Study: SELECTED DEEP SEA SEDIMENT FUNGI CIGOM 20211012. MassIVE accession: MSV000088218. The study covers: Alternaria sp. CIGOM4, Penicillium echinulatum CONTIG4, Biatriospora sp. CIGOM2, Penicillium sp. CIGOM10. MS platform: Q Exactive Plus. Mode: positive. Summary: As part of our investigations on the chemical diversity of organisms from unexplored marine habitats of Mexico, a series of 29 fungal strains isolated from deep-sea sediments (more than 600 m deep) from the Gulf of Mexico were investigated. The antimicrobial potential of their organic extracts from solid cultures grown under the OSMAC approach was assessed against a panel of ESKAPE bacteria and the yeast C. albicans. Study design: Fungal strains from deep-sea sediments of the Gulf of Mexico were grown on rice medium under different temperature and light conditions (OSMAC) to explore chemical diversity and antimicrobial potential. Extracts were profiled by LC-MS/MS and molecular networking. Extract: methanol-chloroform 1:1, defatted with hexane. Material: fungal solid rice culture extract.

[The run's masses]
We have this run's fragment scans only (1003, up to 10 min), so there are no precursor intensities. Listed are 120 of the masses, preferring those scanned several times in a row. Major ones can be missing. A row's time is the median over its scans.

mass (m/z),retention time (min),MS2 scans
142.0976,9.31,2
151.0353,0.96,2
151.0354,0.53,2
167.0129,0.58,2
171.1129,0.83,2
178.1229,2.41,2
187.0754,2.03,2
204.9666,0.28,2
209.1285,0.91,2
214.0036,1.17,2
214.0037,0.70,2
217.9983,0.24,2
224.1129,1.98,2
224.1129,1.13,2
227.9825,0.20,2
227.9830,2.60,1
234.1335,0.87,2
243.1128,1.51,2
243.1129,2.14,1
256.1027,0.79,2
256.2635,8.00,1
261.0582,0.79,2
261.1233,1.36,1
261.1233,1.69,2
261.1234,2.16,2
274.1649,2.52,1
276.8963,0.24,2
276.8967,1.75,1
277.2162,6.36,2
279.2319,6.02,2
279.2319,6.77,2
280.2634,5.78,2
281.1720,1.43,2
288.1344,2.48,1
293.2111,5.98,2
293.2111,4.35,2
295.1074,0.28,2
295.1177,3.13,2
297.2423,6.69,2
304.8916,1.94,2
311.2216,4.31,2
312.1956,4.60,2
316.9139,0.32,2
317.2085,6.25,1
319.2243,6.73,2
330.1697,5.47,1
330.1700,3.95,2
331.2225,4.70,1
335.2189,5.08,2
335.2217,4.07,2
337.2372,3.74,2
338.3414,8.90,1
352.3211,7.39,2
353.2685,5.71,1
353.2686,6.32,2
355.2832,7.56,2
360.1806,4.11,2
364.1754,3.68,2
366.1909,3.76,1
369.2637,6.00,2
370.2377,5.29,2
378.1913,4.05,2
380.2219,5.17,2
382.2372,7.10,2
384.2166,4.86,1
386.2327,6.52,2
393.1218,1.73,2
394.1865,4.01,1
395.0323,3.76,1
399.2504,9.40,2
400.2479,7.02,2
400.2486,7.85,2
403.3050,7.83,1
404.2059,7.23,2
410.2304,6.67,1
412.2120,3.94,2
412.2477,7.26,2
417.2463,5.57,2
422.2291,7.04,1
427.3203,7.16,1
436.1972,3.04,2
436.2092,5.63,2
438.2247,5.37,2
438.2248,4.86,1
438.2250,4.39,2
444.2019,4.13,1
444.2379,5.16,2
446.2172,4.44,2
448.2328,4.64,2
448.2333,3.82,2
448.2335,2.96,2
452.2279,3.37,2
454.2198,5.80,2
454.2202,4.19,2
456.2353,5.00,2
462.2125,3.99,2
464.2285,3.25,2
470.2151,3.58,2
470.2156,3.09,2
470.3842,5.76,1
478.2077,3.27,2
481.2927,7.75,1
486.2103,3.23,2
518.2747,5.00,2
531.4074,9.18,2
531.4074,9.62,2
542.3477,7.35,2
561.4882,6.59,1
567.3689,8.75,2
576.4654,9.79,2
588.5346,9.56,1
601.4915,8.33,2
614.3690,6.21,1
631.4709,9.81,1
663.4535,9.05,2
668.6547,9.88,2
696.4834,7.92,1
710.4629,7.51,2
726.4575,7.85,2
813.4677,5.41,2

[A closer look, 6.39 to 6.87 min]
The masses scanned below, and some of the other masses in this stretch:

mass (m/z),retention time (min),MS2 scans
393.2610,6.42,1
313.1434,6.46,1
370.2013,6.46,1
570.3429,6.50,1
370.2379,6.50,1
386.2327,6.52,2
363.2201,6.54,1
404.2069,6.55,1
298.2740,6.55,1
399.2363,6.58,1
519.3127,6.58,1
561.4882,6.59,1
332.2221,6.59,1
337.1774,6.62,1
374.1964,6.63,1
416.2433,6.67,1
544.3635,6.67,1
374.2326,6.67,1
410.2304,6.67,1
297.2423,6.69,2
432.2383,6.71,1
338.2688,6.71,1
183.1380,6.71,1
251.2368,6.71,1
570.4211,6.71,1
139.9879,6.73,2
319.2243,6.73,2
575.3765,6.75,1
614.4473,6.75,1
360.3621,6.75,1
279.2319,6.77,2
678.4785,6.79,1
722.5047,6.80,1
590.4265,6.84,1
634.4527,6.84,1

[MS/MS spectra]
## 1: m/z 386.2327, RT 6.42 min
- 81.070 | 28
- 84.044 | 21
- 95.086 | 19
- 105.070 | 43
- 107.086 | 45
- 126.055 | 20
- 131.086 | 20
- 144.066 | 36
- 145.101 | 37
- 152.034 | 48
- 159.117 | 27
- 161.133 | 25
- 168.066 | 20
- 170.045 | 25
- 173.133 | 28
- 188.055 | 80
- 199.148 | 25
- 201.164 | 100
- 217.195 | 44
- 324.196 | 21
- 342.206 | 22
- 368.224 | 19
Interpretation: Ion C23H32NO4+, likely [M+H]+ of C23H31NO4; structure open. (p = 0.91).
Peaks: 368.224 C23H30NO3+ loss of H2O; 342.206 C21H28NO3+ loss of C2H4O; 324.196 C21H26NO2+ loss of C2H6O2; 217.195 C16H25+; 201.164 C15H21+; 199.148 C15H19+; 173.133 C13H17+; 170.045 C7H8NO4+; 168.066 C8H10NO3+; 152.034 C7H6NO3+; 145.101 C11H13+; 144.066 C6H10NO3+; 131.086 C10H11+; 126.055 C6H8NO2+; 107.086 C8H11+; 105.070 C8H9+; 95.086 C7H11+; 84.044 C4H6NO+; 81.070 C6H9+

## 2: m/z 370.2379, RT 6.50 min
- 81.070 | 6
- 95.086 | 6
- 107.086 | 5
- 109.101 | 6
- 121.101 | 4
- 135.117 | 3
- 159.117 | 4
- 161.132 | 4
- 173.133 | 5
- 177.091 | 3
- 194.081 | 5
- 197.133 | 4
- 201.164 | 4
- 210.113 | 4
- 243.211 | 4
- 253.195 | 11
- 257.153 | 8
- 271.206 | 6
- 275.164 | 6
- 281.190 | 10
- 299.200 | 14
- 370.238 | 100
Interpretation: Best ion formula, uncertain: C23H32NO3+. (p = 0.83).
Peaks: 370.238 precursor; 299.200 C20H27O2+ loss of C3H5NO; 281.190 C20H25O+ loss of C3H7NO2; 275.164 C17H23O3+ loss of C6H9N; 271.206 C19H27O+ loss of C4H5NO2; 257.153 C17H21O2+; 253.195 C19H25+; 243.211 C18H27+; 210.113 C11H16NO3+; 201.164 C15H21+; 197.133 C15H17+; 194.081 C10H12NO3+; 177.091 C11H13O2+; 173.133 C13H17+; 135.117 C10H15+; 121.101 C9H13+; 109.101 C8H13+; 107.086 C8H11+; 95.086 C7H11+; 81.070 C6H9+

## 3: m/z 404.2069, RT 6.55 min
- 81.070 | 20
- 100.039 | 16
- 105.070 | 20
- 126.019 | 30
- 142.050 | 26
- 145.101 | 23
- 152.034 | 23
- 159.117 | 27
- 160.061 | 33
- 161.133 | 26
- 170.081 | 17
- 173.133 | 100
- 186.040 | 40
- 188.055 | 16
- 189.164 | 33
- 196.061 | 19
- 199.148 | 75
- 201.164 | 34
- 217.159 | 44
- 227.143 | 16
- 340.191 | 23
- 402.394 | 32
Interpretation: Ion formula C22H30NO6+; adduct and structure open. (p = 1.00).
Peaks: 340.191 C21H26NO3+ loss of CH2O2 + H2O; 227.143 C16H19O+; 217.159 C15H21O+; 201.164 C15H21+; 199.148 C15H19+; 196.061 C9H10NO4+; 189.164 C14H21+; 188.055 C7H10NO5+; 186.040 C7H8NO5+; 173.133 C13H17+; 170.081 C8H12NO3+; 160.061 C6H10NO4+; 152.034 C7H6NO3+; 145.101 C11H13+; 142.050 C6H8NO3+; 126.019 C5H4NO3+; 105.070 C8H9+; 100.039 C4H6NO2+; 81.070 C6H9+

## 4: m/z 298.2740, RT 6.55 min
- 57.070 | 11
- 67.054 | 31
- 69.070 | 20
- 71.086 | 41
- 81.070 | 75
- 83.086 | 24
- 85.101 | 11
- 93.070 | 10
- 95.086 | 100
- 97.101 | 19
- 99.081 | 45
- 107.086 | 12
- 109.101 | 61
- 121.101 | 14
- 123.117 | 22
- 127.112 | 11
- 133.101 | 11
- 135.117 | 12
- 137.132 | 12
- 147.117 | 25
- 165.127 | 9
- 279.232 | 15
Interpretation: Ion formula C18H36NO2+; adduct and structure open. (p = 1.00).
Peaks: 147.117 C11H15+; 137.132 C10H17+; 135.117 C10H15+; 133.101 C10H13+; 127.112 C8H15O+; 123.117 C9H15+; 121.101 C9H13+; 109.101 C8H13+; 107.086 C8H11+; 99.081 C6H11O+; 97.101 C7H13+; 95.086 C7H11+; 93.070 C7H9+; 85.101 C6H13+; 83.086 C6H11+; 81.070 C6H9+; 71.086 C5H11+; 69.070 C5H9+; 67.054 C5H7+; 57.070 C4H9+

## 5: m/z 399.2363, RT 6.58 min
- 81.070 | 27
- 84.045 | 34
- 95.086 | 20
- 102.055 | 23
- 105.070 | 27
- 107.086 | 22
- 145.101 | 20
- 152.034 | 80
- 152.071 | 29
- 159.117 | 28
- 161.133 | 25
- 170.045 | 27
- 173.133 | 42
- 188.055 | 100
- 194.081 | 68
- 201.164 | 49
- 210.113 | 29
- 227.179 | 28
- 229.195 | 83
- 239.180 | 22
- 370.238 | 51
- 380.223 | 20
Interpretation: By mass alone: 173.133 C13H17+, 170.045 C7H8NO4+, 152.071 C8H10NO2+, 145.101 C11H13+, 107.086 C8H11+, 105.070 C8H9+, 102.055 C4H8NO2+, 95.086 C7H11+, 84.045 C4H6NO+, 81.070 C6H9+. Often a marker: 84.045 (glutamate or glutamine fragment); isomers are possible.

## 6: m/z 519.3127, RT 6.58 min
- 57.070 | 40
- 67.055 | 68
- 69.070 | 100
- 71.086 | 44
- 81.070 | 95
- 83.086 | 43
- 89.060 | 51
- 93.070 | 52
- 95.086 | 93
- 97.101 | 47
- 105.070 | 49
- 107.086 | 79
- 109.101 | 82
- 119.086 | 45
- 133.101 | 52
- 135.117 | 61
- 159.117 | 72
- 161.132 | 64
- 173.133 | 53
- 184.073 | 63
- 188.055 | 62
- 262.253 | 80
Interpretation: By mass alone: 173.133 C13H17+, 135.117 C10H15+, 133.101 C10H13+, 119.086 C9H11+, 109.101 C8H13+, 107.086 C8H11+, 105.070 C8H9+, 97.101 C7H13+, 95.086 C7H11+, 93.070 C7H9+, 89.060 C4H9O2+, 83.086 C6H11+, 81.070 C6H9+, 71.086 C5H11+, 69.070 C5H9+, 67.055 C5H7+, 57.070 C4H9+. Often a marker: 89.060 (polyethylene glycol unit); isomers are possible.

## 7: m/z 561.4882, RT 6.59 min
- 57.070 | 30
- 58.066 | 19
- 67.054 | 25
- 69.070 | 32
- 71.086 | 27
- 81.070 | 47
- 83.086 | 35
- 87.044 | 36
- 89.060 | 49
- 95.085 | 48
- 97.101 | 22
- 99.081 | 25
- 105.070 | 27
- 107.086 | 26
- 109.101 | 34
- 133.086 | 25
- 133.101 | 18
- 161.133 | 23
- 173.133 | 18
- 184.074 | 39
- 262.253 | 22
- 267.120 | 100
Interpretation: By mass alone: 173.133 C13H17+, 133.101 C10H13+, 133.086 C6H13O3+, 109.101 C8H13+, 107.086 C8H11+, 105.070 C8H9+, 99.081 C6H11O+, 97.101 C7H13+, 95.085 C7H11+, 89.060 C4H9O2+, 87.044 C4H7O2+, 83.086 C6H11+, 81.070 C6H9+, 71.086 C5H11+, 69.070 C5H9+, 67.054 C5H7+, 58.066 C3H8N+, 57.070 C4H9+. Often a marker: 133.086 (polyethylene glycol unit), 89.060 (polyethylene glycol unit); isomers are possible.

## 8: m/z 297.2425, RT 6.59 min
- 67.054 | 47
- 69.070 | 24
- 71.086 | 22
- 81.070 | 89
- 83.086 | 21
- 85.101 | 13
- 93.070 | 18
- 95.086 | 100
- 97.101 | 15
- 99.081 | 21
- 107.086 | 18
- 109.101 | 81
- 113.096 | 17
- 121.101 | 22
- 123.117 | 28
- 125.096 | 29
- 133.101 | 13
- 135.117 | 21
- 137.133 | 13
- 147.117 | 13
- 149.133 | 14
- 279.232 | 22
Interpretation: Ion formula C18H33O3+; adduct and structure open. (p = 1.00).
Peaks: 279.232 C18H31O2+ loss of H2O; 149.133 C11H17+; 147.117 C11H15+; 137.133 C10H17+; 135.117 C10H15+; 133.101 C10H13+; 125.096 C8H13O+; 123.117 C9H15+; 121.101 C9H13+; 113.096 C7H13O+; 109.101 C8H13+; 107.086 C8H11+; 99.081 C6H11O+; 97.101 C7H13+; 95.086 C7H11+; 93.070 C7H9+; 85.101 C6H13+; 83.086 C6H11+; 81.070 C6H9+; 71.086 C5H11+; 69.070 C5H9+; 67.054 C5H7+

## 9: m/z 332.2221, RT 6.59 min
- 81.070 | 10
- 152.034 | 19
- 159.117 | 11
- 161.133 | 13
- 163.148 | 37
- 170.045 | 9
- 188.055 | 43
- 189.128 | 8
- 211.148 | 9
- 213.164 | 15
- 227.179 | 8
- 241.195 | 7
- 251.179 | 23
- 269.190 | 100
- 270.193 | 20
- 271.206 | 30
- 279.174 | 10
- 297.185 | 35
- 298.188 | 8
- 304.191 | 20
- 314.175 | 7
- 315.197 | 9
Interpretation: Ion formula C20H30NO3+; adduct and structure open. (p = 0.93).
Peaks: 304.191 C18H26NO3+ loss of C2H4; 297.185 C20H25O2+ loss of H2O + NH3; 279.174 C20H23O+ loss of 2 H2O + NH3; 271.206 C19H27O+ loss of CH3NO2; 269.190 C19H25O+ loss of CH5NO2; 251.179 C19H23+; 241.195 C18H25+ loss of C2H5NO3; 227.179 C17H23+; 213.164 C16H21+; 211.148 C16H19+; 189.128 C13H17O+; 163.148 C12H19+; 152.034 C7H6NO3+; 81.070 C6H9+

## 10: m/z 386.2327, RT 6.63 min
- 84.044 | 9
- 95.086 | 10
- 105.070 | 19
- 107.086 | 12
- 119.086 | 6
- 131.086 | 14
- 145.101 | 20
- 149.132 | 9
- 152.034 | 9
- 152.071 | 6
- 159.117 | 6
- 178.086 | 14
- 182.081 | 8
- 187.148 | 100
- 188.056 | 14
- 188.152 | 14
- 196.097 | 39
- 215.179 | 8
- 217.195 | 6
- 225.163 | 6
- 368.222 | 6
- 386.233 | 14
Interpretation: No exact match. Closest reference: Altersetin, CC=CC=CC1C=CC2CC(C)CCC2C1(C)C(O)=C1C(=O)C(C(C)O)N=C1O ([M+H]+ 400.2482), shifted by -14.0157 (-CH2). (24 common, 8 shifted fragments) Ion C23H32NO4+, neutral C23H31NO4. Probably one CH2 fewer (demethylated form or lower homolog); the site is not known. Treat the relationship as a lead only.
Peaks: 386.233 precursor; 368.222 C23H30NO3+ loss of H2O; 196.097 C10H14NO3+; 187.148 C14H19+; 182.081 C9H12NO3+; 178.086 C10H12NO2+; 152.071 C8H10NO2+; 152.034 C7H6NO3+; 149.132 C11H17+; 145.101 C11H13+; 131.086 C10H11+; 119.086 C9H11+; 107.086 C8H11+; 105.070 C8H9+; 95.086 C7H11+; 84.044 C4H6NO+

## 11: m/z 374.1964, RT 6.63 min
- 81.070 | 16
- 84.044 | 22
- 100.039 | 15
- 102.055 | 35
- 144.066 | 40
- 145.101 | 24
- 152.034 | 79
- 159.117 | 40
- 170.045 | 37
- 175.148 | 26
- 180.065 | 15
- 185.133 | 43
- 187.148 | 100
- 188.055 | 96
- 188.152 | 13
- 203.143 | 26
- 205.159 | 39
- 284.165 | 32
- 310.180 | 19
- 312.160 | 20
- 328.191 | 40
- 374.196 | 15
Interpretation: Ion C21H28NO5+, likely [M+H]+ of C21H27NO5; structure open. (p = 0.92).
Peaks: 374.196 precursor; 328.191 C20H26NO3+ loss of CH2O2; 312.160 C19H22NO3+ loss of C2H6O2; 310.180 C20H24NO2+ loss of CH2O2 + H2O; 284.165 C18H22NO2+ loss of C3H6O3; 205.159 C14H21O+; 203.143 C14H19O+; 188.055 C7H10NO5+; 187.148 C14H19+; 185.133 C14H17+; 180.065 C9H10NO3+; 175.148 C13H19+; 170.045 C7H8NO4+; 152.034 C7H6NO3+; 145.101 C11H13+; 144.066 C6H10NO3+; 102.055 C4H8NO2+; 100.039 C4H6NO2+; 84.044 C4H6NO+; 81.070 C6H9+

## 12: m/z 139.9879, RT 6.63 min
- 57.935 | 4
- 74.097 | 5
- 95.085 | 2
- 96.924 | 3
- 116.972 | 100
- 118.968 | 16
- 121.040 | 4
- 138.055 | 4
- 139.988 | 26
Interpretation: Reads as inorganic or metal-containing ion. (p = 0.80)

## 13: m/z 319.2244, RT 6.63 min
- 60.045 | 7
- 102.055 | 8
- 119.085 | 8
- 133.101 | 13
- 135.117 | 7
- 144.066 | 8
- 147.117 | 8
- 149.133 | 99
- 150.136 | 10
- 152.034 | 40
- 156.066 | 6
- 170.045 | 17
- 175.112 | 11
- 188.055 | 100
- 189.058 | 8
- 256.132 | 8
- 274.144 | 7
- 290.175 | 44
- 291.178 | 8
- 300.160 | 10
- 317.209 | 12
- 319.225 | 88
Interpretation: Ion formula C18H32NaO3+; adduct and structure open. This ion alone may not settle the call.

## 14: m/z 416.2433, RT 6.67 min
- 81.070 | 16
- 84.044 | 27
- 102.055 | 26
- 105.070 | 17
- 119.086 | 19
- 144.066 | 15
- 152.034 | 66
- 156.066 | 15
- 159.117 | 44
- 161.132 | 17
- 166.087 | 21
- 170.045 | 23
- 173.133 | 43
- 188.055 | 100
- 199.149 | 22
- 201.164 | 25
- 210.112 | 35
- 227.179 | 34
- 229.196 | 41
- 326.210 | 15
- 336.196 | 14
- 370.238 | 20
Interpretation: Ion C24H34NO5+, likely [M+H]+ of C24H33NO5; structure open. (p = 0.95).
Peaks: 370.238 C23H32NO3+ loss of CH2O2; 336.196 C22H26NO2+; 229.196 C17H25+; 227.179 C17H23+; 210.112 C11H16NO3+; 201.164 C15H21+; 199.149 C15H19+; 188.055 C7H10NO5+; 173.133 C13H17+; 170.045 C7H8NO4+; 166.087 C9H12NO2+; 156.066 C7H10NO3+; 152.034 C7H6NO3+; 144.066 C6H10NO3+; 119.086 C9H11+; 105.070 C8H9+; 102.055 C4H8NO2+; 84.044 C4H6NO+; 81.070 C6H9+

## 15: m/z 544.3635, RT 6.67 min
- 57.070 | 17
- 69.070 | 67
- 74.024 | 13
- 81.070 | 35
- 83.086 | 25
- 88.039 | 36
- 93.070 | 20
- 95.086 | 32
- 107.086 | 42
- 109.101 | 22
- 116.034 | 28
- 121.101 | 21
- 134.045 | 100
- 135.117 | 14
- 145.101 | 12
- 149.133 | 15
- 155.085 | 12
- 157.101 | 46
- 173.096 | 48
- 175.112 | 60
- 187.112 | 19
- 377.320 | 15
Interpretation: Ion formula C32H50NO6+; adduct and structure open. (p = 0.91).
Peaks: 377.320 C28H41+; 187.112 C13H15O+; 175.112 C12H15O+; 173.096 C12H13O+; 157.101 C12H13+; 155.085 C12H11+; 149.133 C11H17+; 145.101 C11H13+; 135.117 C10H15+; 134.045 C4H8NO4+; 121.101 C9H13+; 116.034 C4H6NO3+; 109.101 C8H13+; 107.086 C8H11+; 95.086 C7H11+; 93.070 C7H9+; 88.039 C3H6NO2+; 83.086 C6H11+; 81.070 C6H9+; 74.024 C2H4NO2+; 69.070 C5H9+; 57.070 C4H9+

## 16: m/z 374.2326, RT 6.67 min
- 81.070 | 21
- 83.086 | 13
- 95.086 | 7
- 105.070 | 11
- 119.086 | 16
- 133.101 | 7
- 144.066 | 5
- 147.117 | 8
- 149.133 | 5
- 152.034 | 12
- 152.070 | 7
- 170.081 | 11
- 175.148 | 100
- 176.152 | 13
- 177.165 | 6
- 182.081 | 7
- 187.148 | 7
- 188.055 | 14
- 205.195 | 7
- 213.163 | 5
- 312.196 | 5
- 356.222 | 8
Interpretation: Level 3: C22H31NO4 | [M+H]+ | Equisetin or isomer | CC=CC1C=CC2CC(C)CCC2C1(C)C(O)=C1C(=O)C(CO)N(C)C1=O.
Peaks: 356.222 C22H30NO3+ loss of H2O; 213.163 C16H21+; 205.195 C15H25+; 187.148 C14H19+; 182.081 C9H12NO3+; 177.165 C13H21+; 175.148 C13H19+; 170.081 C8H12NO3+; 152.070 C8H10NO2+; 152.034 C7H6NO3+; 149.133 C11H17+; 147.117 C11H15+; 144.066 C6H10NO3+; 133.101 C10H13+; 119.086 C9H11+; 105.070 C8H9+; 95.086 C7H11+; 83.086 C6H11+; 81.070 C6H9+

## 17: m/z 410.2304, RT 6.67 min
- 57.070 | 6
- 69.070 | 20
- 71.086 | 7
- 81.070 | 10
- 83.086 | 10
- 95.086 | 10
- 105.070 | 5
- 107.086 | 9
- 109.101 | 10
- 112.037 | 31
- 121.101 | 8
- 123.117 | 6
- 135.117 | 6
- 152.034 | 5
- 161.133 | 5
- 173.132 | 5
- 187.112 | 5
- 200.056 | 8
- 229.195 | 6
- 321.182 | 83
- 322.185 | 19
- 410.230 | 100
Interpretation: Ion C23H33NNaO4+, likely [M+Na]+ of C23H33NO4; structure open. (p = 0.95).
Peaks: 410.230 precursor; 321.182 C20H26NaO2+ loss of C3H7NO2; 229.195 C17H25+; 187.112 C13H15O+; 173.132 C13H17+; 152.034 C7H6NO3+; 135.117 C10H15+; 123.117 C9H15+; 121.101 C9H13+; 112.037 C3H7NNaO2+; 109.101 C8H13+; 107.086 C8H11+; 105.070 C8H9+; 95.086 C7H11+; 83.086 C6H11+; 81.070 C6H9+; 71.086 C5H11+; 69.070 C5H9+; 57.070 C4H9+

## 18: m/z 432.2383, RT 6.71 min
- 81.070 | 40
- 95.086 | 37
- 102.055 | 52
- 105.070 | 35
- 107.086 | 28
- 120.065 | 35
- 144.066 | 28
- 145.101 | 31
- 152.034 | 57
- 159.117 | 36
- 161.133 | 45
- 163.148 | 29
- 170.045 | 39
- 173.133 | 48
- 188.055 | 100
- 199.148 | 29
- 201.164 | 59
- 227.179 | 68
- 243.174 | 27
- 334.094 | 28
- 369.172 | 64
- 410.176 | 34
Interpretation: Ion C24H34NO6+, likely [M+H]+ of C24H33NO6; structure open. (p = 0.93).
Peaks: 243.174 C17H23O+; 227.179 C17H23+; 201.164 C15H21+; 199.148 C15H19+; 188.055 C7H10NO5+; 173.133 C13H17+; 170.045 C7H8NO4+; 163.148 C12H19+; 152.034 C7H6NO3+; 145.101 C11H13+; 144.066 C6H10NO3+; 120.065 C4H10NO3+; 107.086 C8H11+; 105.070 C8H9+; 102.055 C4H8NO2+; 95.086 C7H11+; 81.070 C6H9+

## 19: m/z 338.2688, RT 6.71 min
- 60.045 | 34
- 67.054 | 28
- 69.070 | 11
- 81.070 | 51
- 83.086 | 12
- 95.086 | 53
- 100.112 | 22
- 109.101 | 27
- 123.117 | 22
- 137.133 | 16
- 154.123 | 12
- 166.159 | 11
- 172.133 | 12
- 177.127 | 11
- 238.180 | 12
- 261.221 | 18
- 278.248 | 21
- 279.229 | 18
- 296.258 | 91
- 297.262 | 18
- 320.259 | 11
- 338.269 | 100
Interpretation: Ion formula C20H36NO3+; adduct and structure open. (p = 1.00).
Peaks: 338.269 precursor; 320.259 C20H34NO2+ loss of H2O; 296.258 C18H34NO2+ loss of C2H2O; 278.248 C18H32NO+ loss of C2H4O2; 261.221 C18H29O+ loss of C2H7NO2; 238.180 C14H24NO2+; 177.127 C12H17O+; 172.133 C9H18NO2+; 166.159 C11H20N+; 154.123 C9H16NO+; 137.133 C10H17+; 123.117 C9H15+; 109.101 C8H13+; 100.112 C6H14N+; 95.086 C7H11+; 83.086 C6H11+; 81.070 C6H9+; 69.070 C5H9+; 67.054 C5H7+; 60.045 C2H6NO+

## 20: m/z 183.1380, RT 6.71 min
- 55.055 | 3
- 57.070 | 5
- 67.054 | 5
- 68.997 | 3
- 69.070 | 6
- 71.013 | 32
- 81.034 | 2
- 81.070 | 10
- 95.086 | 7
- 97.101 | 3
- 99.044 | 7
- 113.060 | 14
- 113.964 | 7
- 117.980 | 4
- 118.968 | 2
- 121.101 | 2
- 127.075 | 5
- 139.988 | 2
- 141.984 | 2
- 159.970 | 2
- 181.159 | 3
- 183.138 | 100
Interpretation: Ion C11H19O2+, likely [M+H]+ of C11H18O2; structure open. (p = 0.93).
Possible structures for C11H18O2 [M+H]+ (probability): 2-hexyl-2,3-dihydropyran-4-one, CCCCCCC1CC(=O)C=CO1, p=0.14; none of these, p=0.86
Peaks: 183.138 precursor; 127.075 C7H11O2+ loss of C4H8; 121.101 C9H13+ loss of C2H6O2; 113.060 C6H9O2+ loss of C5H10; 99.044 C5H7O2+ loss of C6H12; 97.101 C7H13+ loss of C4H6O2; 95.086 C7H11+ loss of C4H8O2; 81.070 C6H9+; 81.034 C5H5O+; 71.013 C3H3O2+; 69.070 C5H9+; 68.997 C3HO2+; 67.054 C5H7+; 57.070 C4H9+; 55.055 C4H7+

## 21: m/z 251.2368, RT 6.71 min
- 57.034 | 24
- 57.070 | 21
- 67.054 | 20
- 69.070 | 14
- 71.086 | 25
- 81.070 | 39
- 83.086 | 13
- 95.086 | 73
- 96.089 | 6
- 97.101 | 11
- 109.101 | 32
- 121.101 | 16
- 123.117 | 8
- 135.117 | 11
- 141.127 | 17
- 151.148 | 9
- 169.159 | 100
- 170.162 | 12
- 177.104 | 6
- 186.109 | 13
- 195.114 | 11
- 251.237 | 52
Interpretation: Ion formula C17H31O+; adduct and structure open. (p = 1.00). Likely class: Organooxygen compounds.
Peaks: 251.237 precursor; 169.159 C11H21O+ loss of C6H10; 151.148 C11H19+; 141.127 C9H17O+; 135.117 C10H15+; 123.117 C9H15+; 121.101 C9H13+; 109.101 C8H13+; 97.101 C7H13+; 95.086 C7H11+; 83.086 C6H11+; 81.070 C6H9+; 71.086 C5H11+; 69.070 C5H9+; 67.054 C5H7+; 57.070 C4H9+; 57.034 C3H5O+

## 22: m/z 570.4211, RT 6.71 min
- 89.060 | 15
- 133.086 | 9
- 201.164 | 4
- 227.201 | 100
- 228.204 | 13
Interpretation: Likely CCCCCCCCCCCC(=O)OCCOCCOCCOCCOCCOCCOCCOCCO or a close isomer (C28H56O10, [M+NH4]+). (p = 0.76).
Peaks: 227.201 C14H27O2+; 201.164 C15H21+; 133.086 C6H13O3+; 89.060 C4H9O2+

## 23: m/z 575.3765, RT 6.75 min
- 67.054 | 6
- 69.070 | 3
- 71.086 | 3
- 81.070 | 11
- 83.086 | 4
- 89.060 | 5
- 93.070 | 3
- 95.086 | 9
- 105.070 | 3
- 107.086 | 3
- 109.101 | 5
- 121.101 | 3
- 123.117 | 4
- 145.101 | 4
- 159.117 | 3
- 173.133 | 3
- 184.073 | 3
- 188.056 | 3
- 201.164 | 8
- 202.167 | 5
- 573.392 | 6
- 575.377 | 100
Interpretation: Elutes with scan 22, and together they fit one molecule, C28H56O10, as [M+NH4]+ there and [M+Na]+ here. Likely CCCCCCCCCCCC(=O)OCCOCCOCCOCCOCCOCCOCCOCCO or a close isomer (C28H56O10, [M+Na]+). This ion alone may not settle the call. (p = 0.71).
Peaks: 575.377 precursor; 201.164 C15H21+; 173.133 C13H17+; 145.101 C11H13+; 123.117 C9H15+; 121.101 C9H13+; 109.101 C8H13+; 107.086 C8H11+; 105.070 C8H9+; 95.086 C7H11+; 93.070 C7H9+; 89.060 C4H9O2+; 83.086 C6H11+; 81.070 C6H9+; 71.086 C5H11+; 69.070 C5H9+; 67.054 C5H7+

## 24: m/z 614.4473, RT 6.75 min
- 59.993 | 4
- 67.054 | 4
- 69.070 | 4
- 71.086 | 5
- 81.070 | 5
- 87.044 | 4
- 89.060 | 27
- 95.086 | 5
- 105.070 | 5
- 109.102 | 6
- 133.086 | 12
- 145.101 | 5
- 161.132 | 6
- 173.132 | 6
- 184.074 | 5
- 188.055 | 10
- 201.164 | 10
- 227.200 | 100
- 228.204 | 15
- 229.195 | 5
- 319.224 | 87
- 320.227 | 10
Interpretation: Best ion formula, uncertain: C30H64NO11+. (p = 0.65).
Possible structures for C30H60O11 [M+NH4]+ (probability): CCCCCCCCCCCC(=O)OCCOCCOCCOCCOCCOCCOCCOCCOCCO, p=0.48; none of these, p=0.52
Peaks: 229.195 C17H25+; 227.200 C14H27O2+; 201.164 C15H21+; 188.055 C7H10NO5+; 173.132 C13H17+; 145.101 C11H13+; 133.086 C6H13O3+; 109.102 C8H13+; 105.070 C8H9+; 95.086 C7H11+; 89.060 C4H9O2+; 87.044 C4H7O2+; 81.070 C6H9+; 71.086 C5H11+; 69.070 C5H9+; 67.054 C5H7+

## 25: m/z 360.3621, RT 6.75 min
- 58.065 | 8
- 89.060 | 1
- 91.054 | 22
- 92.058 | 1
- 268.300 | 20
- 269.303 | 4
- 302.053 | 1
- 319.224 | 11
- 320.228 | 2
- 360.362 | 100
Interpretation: [M]+ of C25H46N: Cetalkonium, CCCCCCCCCCCCCCCC[N+](C)(C)Cc1ccccc1, or an isomer much like it. (p = 0.93).
Peaks: 360.362 precursor; 268.300 C18H38N+ loss of C7H8; 91.054 C7H7+; 58.065 C3H8N+

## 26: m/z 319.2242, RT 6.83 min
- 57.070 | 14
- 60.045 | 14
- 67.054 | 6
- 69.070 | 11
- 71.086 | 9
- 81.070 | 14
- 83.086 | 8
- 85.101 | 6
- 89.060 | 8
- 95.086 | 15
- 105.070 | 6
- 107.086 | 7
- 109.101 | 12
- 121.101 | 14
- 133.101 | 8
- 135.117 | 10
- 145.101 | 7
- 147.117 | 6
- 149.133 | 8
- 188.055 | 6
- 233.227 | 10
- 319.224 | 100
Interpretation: Ion formula C18H32NaO3+; adduct and structure open. This ion alone may not settle the call. (p = 0.93).
Peaks: 319.224 precursor; 233.227 C17H29+ loss of CH3NaO3; 149.133 C11H17+; 147.117 C11H15+; 145.101 C11H13+; 135.117 C10H15+; 133.101 C10H13+; 121.101 C9H13+; 109.101 C8H13+; 107.086 C8H11+; 105.070 C8H9+; 95.086 C7H11+; 85.101 C6H13+; 83.086 C6H11+; 81.070 C6H9+; 71.086 C5H11+; 69.070 C5H9+; 67.054 C5H7+; 57.070 C4H9+

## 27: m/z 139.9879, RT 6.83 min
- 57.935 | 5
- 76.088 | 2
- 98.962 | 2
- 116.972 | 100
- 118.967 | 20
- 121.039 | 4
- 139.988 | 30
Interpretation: Reads as inorganic or metal-containing ion. (p = 0.80)

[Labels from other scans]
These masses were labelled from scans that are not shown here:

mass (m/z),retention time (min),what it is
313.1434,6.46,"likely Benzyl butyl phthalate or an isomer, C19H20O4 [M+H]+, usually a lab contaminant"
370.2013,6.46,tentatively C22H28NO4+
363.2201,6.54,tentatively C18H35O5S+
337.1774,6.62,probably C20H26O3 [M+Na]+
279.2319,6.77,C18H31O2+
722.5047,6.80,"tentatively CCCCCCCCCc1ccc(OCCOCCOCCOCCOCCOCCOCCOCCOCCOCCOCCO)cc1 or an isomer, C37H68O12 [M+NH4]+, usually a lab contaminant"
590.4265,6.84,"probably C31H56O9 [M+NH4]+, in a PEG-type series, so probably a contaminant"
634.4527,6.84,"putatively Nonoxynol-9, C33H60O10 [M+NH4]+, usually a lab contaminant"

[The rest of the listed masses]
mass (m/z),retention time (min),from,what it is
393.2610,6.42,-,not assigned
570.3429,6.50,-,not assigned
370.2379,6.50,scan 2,tentatively C23H32NO3+
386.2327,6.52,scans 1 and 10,probably C23H31NO4 [M+H]+
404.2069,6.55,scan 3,C22H30NO6+
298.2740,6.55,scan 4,C18H36NO2+
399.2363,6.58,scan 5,not assigned
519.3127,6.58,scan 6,not assigned
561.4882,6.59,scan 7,not assigned
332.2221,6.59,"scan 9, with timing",probably [M+NH4]+ of the molecule that gives 337.1774 (C20H26O3)
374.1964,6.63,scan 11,probably C21H27NO5 [M+H]+
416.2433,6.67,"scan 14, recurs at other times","probably C24H33NO5 [M+H]+ (perhaps background, or a peak's tail)"
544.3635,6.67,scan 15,C32H50NO6+
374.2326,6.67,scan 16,"tentatively Equisetin or an isomer, C22H31NO4 [M+H]+"
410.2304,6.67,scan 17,probably C23H33NO4 [M+Na]+
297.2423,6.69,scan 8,C18H33O3+
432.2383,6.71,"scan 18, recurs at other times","probably C24H33NO6 [M+H]+ (perhaps background, or a peak's tail)"
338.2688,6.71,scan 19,C20H36NO3+
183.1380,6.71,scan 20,probably C11H18O2 [M+H]+
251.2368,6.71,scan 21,C17H31O+
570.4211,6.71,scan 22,"likely CCCCCCCCCCCC(=O)OCCOCCOCCOCCOCCOCCOCCOCCO or an isomer, C28H56O10 [M+NH4]+, usually a lab contaminant"
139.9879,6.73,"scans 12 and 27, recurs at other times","probably an inorganic or metal-containing ion (perhaps background, or a peak's tail)"
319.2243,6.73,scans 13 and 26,probably C18H32NaO3+
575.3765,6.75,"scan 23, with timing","probably [M+Na]+ of the molecule that gives 570.4211 (likely CCCCCCCCCCCC(=O)OCCOCCOCCOCCOCCOCCOCCOCCO or an isomer), usually a lab contaminant"
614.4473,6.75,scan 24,tentatively C30H64NO11+
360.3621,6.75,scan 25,"Cetalkonium or an isomer, C25H46N [M]+, usually a lab contaminant"
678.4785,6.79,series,"probably a PEG-type polymer or detergent, in a series 44.026 Da apart in neutral mass"

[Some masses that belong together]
- At 6.62 min, 2 masses probably come from one molecule, C20H26O3: 337.1774 [M+Na]+ and 332.2221 [M+NH4]+.
- At 6.71 min, 2 masses probably come from one molecule, likely CCCCCCCCCCCC(=O)OCCOCCOCCOCCOCCOCCOCCOCCO or an isomer (C28H56O10), usually a lab contaminant: 570.4211 [M+NH4]+ and 575.3765 [M+Na]+.